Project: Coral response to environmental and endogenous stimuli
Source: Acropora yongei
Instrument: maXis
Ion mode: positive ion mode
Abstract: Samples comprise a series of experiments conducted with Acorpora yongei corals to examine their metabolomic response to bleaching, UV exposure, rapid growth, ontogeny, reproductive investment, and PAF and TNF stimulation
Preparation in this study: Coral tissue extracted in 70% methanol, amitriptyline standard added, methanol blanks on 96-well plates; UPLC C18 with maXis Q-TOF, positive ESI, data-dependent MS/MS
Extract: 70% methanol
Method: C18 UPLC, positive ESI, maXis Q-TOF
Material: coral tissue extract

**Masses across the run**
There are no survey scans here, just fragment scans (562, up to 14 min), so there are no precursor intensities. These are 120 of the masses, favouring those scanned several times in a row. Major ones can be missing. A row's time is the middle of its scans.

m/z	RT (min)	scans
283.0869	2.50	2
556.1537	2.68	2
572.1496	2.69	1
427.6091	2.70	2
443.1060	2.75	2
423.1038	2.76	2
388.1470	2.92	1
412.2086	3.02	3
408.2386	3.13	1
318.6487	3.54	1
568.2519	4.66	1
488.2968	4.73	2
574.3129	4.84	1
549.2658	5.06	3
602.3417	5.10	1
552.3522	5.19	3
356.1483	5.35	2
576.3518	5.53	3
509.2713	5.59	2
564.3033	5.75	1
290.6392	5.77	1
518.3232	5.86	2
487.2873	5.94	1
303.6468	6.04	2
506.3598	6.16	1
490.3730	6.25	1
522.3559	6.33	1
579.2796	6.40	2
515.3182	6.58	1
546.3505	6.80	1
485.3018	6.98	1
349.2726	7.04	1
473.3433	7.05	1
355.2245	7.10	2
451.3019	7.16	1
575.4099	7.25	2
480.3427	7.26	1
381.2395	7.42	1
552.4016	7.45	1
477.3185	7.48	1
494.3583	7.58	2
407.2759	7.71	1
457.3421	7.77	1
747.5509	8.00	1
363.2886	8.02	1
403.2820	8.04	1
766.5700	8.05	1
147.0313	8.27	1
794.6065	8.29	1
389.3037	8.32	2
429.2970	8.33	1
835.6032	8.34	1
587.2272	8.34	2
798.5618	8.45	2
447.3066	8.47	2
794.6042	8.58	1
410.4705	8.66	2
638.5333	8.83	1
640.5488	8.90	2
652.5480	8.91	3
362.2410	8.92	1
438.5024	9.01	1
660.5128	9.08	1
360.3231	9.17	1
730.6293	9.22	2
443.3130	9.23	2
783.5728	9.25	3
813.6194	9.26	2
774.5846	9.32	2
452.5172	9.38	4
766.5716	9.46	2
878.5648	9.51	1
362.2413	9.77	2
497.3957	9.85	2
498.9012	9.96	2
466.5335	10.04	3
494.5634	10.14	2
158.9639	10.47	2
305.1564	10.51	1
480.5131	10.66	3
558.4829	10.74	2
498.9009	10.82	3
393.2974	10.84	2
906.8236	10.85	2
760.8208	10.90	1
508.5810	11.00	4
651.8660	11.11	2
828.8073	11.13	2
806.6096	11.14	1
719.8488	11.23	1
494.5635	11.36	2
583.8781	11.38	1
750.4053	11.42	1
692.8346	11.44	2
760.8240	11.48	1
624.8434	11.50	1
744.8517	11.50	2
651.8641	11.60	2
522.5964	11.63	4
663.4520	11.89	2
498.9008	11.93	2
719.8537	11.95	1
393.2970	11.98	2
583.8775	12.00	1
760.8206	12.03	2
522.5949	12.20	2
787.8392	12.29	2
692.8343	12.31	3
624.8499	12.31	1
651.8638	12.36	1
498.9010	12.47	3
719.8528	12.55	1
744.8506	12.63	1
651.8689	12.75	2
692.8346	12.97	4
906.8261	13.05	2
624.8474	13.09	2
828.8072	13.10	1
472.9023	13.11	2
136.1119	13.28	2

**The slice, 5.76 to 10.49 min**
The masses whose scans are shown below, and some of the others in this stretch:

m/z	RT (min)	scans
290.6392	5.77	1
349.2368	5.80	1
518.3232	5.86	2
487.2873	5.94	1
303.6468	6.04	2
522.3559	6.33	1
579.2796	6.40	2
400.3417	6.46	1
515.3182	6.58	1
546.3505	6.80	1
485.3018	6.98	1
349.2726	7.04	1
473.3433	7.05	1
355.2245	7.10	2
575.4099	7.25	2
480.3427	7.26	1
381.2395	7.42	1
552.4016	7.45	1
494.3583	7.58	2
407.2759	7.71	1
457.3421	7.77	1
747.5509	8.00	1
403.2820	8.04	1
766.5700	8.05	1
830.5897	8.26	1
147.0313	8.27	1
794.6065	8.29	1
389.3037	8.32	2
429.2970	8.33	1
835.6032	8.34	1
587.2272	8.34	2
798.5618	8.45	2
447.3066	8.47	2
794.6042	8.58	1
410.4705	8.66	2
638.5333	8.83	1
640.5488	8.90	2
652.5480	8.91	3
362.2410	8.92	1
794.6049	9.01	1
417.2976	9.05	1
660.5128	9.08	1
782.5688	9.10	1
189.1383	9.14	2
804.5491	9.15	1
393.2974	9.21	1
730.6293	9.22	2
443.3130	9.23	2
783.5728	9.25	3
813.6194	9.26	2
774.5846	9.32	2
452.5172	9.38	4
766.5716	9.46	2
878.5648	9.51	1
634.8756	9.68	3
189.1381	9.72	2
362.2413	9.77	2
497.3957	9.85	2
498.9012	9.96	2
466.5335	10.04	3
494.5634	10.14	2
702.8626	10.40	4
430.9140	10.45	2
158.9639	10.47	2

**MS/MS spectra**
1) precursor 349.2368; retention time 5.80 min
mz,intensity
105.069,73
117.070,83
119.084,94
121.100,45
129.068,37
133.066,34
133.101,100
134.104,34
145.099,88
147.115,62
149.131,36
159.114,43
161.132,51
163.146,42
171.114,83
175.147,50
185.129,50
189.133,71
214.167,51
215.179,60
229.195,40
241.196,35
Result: Ion formula C21H33O4+; adduct and structure open. Estimated probability 0.98.
Annotated peaks: 105.069 C8H9+; 117.070 C9H9+; 119.084 C9H11+; 121.100 C9H13+; 129.068 C10H9+; 133.066 C9H9O+; 133.101 C10H13+; 147.115 C11H15+; 149.131 C11H17+; 161.132 C12H17+ (loss of C9H16O4); 163.146 C12H19+ (loss of C9H14O4); 175.147 C13H19+ (loss of C8H14O4); 215.179 C16H23+ (loss of C5H10O4); 229.195 C17H25+ (loss of C4H8O4); 241.196 C18H25+ (loss of C3H8O4)

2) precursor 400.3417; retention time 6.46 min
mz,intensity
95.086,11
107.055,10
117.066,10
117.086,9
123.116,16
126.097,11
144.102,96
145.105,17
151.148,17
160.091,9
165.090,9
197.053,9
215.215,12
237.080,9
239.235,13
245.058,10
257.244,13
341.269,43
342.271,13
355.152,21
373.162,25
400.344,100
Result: Ion formula C23H46NO4+; adduct and structure open. Estimated probability 0.98. Class: Fatty Acyls.
Annotated peaks: 95.086 C7H11+; 123.116 C9H15+; 144.102 C7H14NO2+; 151.148 C11H19+; 165.090 C10H13O2+; 239.235 C16H31O+ (loss of C7H15NO3); 341.269 C20H37O4+ (loss of C3H9N); 400.344 precursor

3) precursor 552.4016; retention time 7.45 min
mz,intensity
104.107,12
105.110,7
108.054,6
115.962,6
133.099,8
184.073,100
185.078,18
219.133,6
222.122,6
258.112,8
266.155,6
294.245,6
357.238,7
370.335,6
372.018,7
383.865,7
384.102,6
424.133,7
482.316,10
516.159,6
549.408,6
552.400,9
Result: Ion formula C28H59NO7P+; adduct and structure open. Estimated probability 0.92.
Annotated peaks: 104.107 C5H14NO+; 294.245 C18H32NO2+; 357.238 C16H38O6P+ (loss of C12H21NO); 552.400 precursor

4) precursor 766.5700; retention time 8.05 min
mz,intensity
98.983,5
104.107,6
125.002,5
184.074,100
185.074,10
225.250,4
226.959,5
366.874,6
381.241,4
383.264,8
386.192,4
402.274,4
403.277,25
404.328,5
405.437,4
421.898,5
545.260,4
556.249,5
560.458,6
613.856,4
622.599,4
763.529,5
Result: Best ion formula, uncertain: C44H81NO7P+. Estimated probability 0.87.
Annotated peaks: 98.983 H4O4P+; 104.107 C5H14NO+; 402.274 C21H41NO4P+

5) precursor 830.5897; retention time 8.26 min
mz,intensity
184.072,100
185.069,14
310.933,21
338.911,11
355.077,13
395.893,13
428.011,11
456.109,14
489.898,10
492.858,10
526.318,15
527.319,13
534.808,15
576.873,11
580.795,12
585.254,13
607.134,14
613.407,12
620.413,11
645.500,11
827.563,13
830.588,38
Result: Ion formula C45H85NO10P+; adduct and structure open. A better scan would help confirm this.

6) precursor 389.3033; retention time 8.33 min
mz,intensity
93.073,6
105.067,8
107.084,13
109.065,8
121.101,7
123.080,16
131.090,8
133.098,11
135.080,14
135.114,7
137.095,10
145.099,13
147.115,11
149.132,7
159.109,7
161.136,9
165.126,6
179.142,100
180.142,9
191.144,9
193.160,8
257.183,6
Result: Ion formula C25H41O3+; adduct and structure open. Estimated probability 0.94.
Annotated peaks: 107.084 C8H11+; 109.065 C7H9O+; 121.101 C9H13+; 123.080 C8H11O+; 135.080 C9H11O+; 137.095 C9H13O+; 145.099 C11H13+; 147.115 C11H15+; 149.132 C11H17+; 165.126 C11H17O+; 179.142 C12H19O+; 191.144 C13H19O+ (loss of C12H22O2); 193.160 C13H21O+ (loss of C12H20O2)

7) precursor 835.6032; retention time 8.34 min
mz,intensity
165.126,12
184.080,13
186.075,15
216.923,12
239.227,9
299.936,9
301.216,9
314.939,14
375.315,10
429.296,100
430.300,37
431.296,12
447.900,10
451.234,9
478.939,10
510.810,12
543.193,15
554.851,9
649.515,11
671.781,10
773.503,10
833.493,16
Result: Best ion formula, uncertain: C47H84N2O8P+. This ion alone may not settle the call.

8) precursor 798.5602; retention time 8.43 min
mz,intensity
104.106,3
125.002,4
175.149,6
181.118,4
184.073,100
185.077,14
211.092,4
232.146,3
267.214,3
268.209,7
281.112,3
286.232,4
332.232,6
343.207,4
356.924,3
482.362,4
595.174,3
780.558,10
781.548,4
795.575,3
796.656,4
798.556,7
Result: Likely the lipid PC 36:4;O (C44H80NO9P, [M+H]+). Estimated probability 0.74.
Annotated peaks: 175.149 C13H19+; 184.073 C5H15NO4P+; 268.209 C19H26N+; 332.232 C17H35NO3P+; 482.362 C24H53NO6P+; 780.558 C44H79NO8P+ (loss of H2O); 798.556 precursor

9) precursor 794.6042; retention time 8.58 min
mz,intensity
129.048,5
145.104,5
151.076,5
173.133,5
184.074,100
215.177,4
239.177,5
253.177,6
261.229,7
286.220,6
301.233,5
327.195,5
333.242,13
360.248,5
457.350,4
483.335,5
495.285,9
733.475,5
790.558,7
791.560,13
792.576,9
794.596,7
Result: Likely the lipid PC O-38:5 (C46H84NO7P, [M+H]+). Estimated probability 0.74.
Annotated peaks: 151.076 C9H11O2+; 173.133 C13H17+; 215.177 C16H23+; 253.177 C15H25O3+; 333.242 C21H33O3+; 495.285 C27H44O6P+; 794.596 precursor

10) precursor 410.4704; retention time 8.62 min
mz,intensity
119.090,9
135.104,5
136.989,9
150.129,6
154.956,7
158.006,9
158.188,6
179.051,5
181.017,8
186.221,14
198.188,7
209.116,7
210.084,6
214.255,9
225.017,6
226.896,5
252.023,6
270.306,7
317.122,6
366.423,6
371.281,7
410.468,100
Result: Best ion formula, uncertain: C28H60N+. A better scan would help confirm this.

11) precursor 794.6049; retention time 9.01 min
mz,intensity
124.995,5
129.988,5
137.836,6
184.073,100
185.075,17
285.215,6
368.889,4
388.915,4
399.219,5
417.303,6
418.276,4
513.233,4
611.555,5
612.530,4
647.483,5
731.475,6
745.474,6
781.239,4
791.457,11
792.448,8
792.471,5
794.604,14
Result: Likely the lipid PC O-38:5 (C46H84NO7P, [M+H]+). Estimated probability 0.74.
Annotated peaks: 184.073 C5H15NO4P+; 794.604 precursor

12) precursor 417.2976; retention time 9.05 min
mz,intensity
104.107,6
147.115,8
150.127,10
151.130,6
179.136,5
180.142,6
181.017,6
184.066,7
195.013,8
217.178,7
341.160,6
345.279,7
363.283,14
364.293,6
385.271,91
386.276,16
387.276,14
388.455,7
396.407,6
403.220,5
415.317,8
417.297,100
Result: C24H42NaO4+; most likely C24H42O4 as [M+Na]+. No structure assigned. A better scan would help confirm this. Estimated probability 0.73.
Annotated peaks: 217.178 C12H25O3+; 363.283 C21H40NaO3+ (loss of C3H2O); 385.271 C23H38NaO3+ (loss of CH4O); 417.297 precursor

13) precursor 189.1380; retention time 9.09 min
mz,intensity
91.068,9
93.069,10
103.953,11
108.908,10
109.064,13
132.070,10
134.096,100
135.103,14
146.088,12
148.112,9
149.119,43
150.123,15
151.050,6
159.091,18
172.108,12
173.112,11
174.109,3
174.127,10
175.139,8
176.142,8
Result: Best ion formula, uncertain: C12H17N2+. A better scan would help confirm this. Estimated probability 0.88.
Annotated peaks: 93.069 C7H9+ (loss of C5H8N2); 134.096 C9H12N+ (loss of C3H5N); 148.112 C10H14N+ (loss of C2H3N); 159.091 C10H11N2+ (loss of C2H6)

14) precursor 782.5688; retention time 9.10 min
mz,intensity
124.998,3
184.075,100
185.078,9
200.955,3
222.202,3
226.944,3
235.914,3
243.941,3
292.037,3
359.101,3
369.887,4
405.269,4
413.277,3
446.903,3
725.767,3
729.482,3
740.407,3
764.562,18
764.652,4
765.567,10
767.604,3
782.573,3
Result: Likely the lipid PC 36:4 (C44H80NO8P, [M+H]+). Estimated probability 0.90.
Annotated peaks: 764.562 C44H79NO7P+ (loss of H2O); 782.573 precursor

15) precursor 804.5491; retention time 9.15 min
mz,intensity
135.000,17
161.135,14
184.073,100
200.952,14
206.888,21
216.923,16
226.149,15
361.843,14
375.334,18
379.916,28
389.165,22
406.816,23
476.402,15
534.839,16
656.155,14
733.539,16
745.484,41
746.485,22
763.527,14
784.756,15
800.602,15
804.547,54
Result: Appears at about the same time as scan 14, and the two masses fit one molecule, C44H80NO8P, as [M+H]+ there and [M+Na]+ here. The ion is then C44H80NNaO8P+.
Annotated peaks: 745.484 C41H71NaO8P+ (loss of C3H9N); 804.547 precursor

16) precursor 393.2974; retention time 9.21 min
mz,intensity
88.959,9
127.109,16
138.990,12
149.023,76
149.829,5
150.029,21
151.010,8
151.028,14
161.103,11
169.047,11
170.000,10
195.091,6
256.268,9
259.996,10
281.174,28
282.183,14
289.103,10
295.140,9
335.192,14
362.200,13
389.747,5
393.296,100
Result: Best ion formula, uncertain: C22H42NaO4+.

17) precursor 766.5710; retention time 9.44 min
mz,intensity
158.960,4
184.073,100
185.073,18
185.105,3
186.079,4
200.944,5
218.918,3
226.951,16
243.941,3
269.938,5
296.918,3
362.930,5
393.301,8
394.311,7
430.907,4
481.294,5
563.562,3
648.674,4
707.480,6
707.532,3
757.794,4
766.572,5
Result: Best ion formula, uncertain: C44H81NO7P+. Estimated probability 0.82.
Annotated peaks: 184.073 C5H15NO4P+; 393.301 C24H41O4+; 766.572 precursor

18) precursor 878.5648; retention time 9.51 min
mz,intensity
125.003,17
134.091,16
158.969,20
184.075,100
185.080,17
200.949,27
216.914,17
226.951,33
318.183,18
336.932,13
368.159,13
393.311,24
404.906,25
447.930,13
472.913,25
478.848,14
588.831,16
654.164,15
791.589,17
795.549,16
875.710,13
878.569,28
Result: Best ion formula, uncertain: C52H81NO8P+. A better scan would help confirm this. Much of the strong signal is not assigned to this ion.

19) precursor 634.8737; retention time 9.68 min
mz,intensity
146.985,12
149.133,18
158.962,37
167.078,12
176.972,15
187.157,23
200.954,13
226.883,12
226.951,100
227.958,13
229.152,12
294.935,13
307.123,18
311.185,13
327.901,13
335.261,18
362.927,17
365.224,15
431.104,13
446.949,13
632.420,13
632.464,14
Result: Likely salt cluster ion. A better scan would help confirm this. Estimated probability 0.76.

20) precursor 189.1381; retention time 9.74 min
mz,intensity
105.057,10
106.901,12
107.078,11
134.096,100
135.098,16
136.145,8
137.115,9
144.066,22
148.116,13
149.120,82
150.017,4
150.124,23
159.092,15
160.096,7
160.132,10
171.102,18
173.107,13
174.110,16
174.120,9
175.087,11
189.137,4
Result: C12H17N2+; most likely C12H16N2 as [M+H]+. No structure assigned. A better scan would help confirm this. Estimated probability 0.78.
Annotated peaks: 134.096 C9H12N+ (loss of C3H5N); 159.092 C10H11N2+ (loss of C2H6); 173.107 C11H13N2+ (loss of CH4); 189.137 precursor
Chance of each structure for C12H16N2 [M+H]+: 2-(N,2,4,6-tetramethylanilino)acetonitrile, Cc1cc(C)c(N(C)CC#N)c(C)c1 0.25; not listed 0.75

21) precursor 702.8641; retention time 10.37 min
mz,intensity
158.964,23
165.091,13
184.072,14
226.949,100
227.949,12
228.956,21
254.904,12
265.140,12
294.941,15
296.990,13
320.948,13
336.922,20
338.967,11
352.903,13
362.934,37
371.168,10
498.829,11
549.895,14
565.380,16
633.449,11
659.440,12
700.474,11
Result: Likely salt cluster ion. A better scan would help confirm this. Estimated probability 0.80.

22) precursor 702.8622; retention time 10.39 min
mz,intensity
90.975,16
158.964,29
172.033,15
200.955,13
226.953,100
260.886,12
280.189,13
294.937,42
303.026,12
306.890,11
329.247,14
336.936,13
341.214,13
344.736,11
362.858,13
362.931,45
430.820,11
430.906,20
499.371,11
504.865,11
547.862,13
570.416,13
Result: Likely salt cluster ion. A better scan would help confirm this. Estimated probability 0.80.

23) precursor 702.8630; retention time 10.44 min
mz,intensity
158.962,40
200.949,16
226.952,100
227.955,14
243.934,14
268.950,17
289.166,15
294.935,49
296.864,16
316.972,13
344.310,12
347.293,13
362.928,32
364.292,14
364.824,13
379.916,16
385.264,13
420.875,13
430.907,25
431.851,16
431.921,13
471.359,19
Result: Likely salt cluster ion. A better scan would help confirm this. Estimated probability 0.80.

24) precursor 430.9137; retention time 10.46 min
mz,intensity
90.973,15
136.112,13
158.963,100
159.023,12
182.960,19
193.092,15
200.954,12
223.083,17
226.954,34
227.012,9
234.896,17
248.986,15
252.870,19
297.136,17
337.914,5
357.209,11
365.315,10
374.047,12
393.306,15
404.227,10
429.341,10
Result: Likely salt cluster ion. A better scan would help confirm this. Estimated probability 0.78.

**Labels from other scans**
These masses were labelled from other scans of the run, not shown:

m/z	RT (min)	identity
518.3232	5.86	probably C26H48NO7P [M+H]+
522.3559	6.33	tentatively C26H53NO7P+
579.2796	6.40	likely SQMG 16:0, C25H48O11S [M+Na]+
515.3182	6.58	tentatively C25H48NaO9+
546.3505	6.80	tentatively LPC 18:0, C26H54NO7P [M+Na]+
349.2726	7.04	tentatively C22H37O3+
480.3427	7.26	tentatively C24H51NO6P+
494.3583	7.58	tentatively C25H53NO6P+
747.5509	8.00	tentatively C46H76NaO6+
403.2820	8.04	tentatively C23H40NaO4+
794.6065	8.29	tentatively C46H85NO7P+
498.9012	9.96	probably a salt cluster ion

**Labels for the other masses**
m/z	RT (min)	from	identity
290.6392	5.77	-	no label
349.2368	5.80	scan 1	C21H33O4+
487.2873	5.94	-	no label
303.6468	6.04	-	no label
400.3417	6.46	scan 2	C23H46NO4+
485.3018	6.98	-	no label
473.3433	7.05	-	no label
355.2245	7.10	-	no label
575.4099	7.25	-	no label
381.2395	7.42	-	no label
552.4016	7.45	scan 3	C28H59NO7P+
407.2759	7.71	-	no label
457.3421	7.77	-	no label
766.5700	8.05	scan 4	tentatively C44H81NO7P+
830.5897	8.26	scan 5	probably C45H85NO10P+
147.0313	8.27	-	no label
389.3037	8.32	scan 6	C25H41O3+
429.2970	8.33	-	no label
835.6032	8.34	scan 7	tentatively C47H84N2O8P+
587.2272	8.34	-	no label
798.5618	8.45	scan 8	likely PC 36:4;O, C44H80NO9P [M+H]+
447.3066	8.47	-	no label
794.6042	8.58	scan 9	likely PC O-38:5, C46H84NO7P [M+H]+
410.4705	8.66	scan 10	tentatively C28H60N+
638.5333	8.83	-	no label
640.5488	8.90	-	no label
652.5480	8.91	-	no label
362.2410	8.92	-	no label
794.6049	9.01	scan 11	likely PC O-38:5, C46H84NO7P [M+H]+
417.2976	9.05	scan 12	probably C24H42O4 [M+Na]+
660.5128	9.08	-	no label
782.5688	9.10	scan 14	likely PC 36:4, C44H80NO8P [M+H]+
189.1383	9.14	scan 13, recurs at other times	tentatively C12H17N2+ (perhaps background, or a peak's tail)
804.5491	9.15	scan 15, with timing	probably [M+Na]+ of the molecule that gives 782.5688 (likely PC 36:4)
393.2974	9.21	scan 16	tentatively C22H42NaO4+
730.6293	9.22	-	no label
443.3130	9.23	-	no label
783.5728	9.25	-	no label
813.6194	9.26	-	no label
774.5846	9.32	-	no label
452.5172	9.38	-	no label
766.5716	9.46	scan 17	tentatively C44H81NO7P+
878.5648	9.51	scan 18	tentatively C52H81NO8P+ (the spectrum may be mixed)
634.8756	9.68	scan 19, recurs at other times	probably a salt cluster ion (perhaps background, or a peak's tail)
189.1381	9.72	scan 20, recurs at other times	probably C12H16N2 [M+H]+ (perhaps background, or a peak's tail)
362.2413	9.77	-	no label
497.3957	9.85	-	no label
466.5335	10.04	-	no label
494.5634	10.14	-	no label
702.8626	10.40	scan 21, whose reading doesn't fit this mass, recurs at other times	no label (perhaps background, or a peak's tail)
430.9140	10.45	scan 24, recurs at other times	probably a salt cluster ion (perhaps background, or a peak's tail)
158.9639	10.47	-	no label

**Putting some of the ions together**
- At 9.10 min, 2 masses probably come from one molecule, likely PC 36:4 (C44H80NO8P): 782.5688 [M+H]+ and 804.5491 [M+Na]+.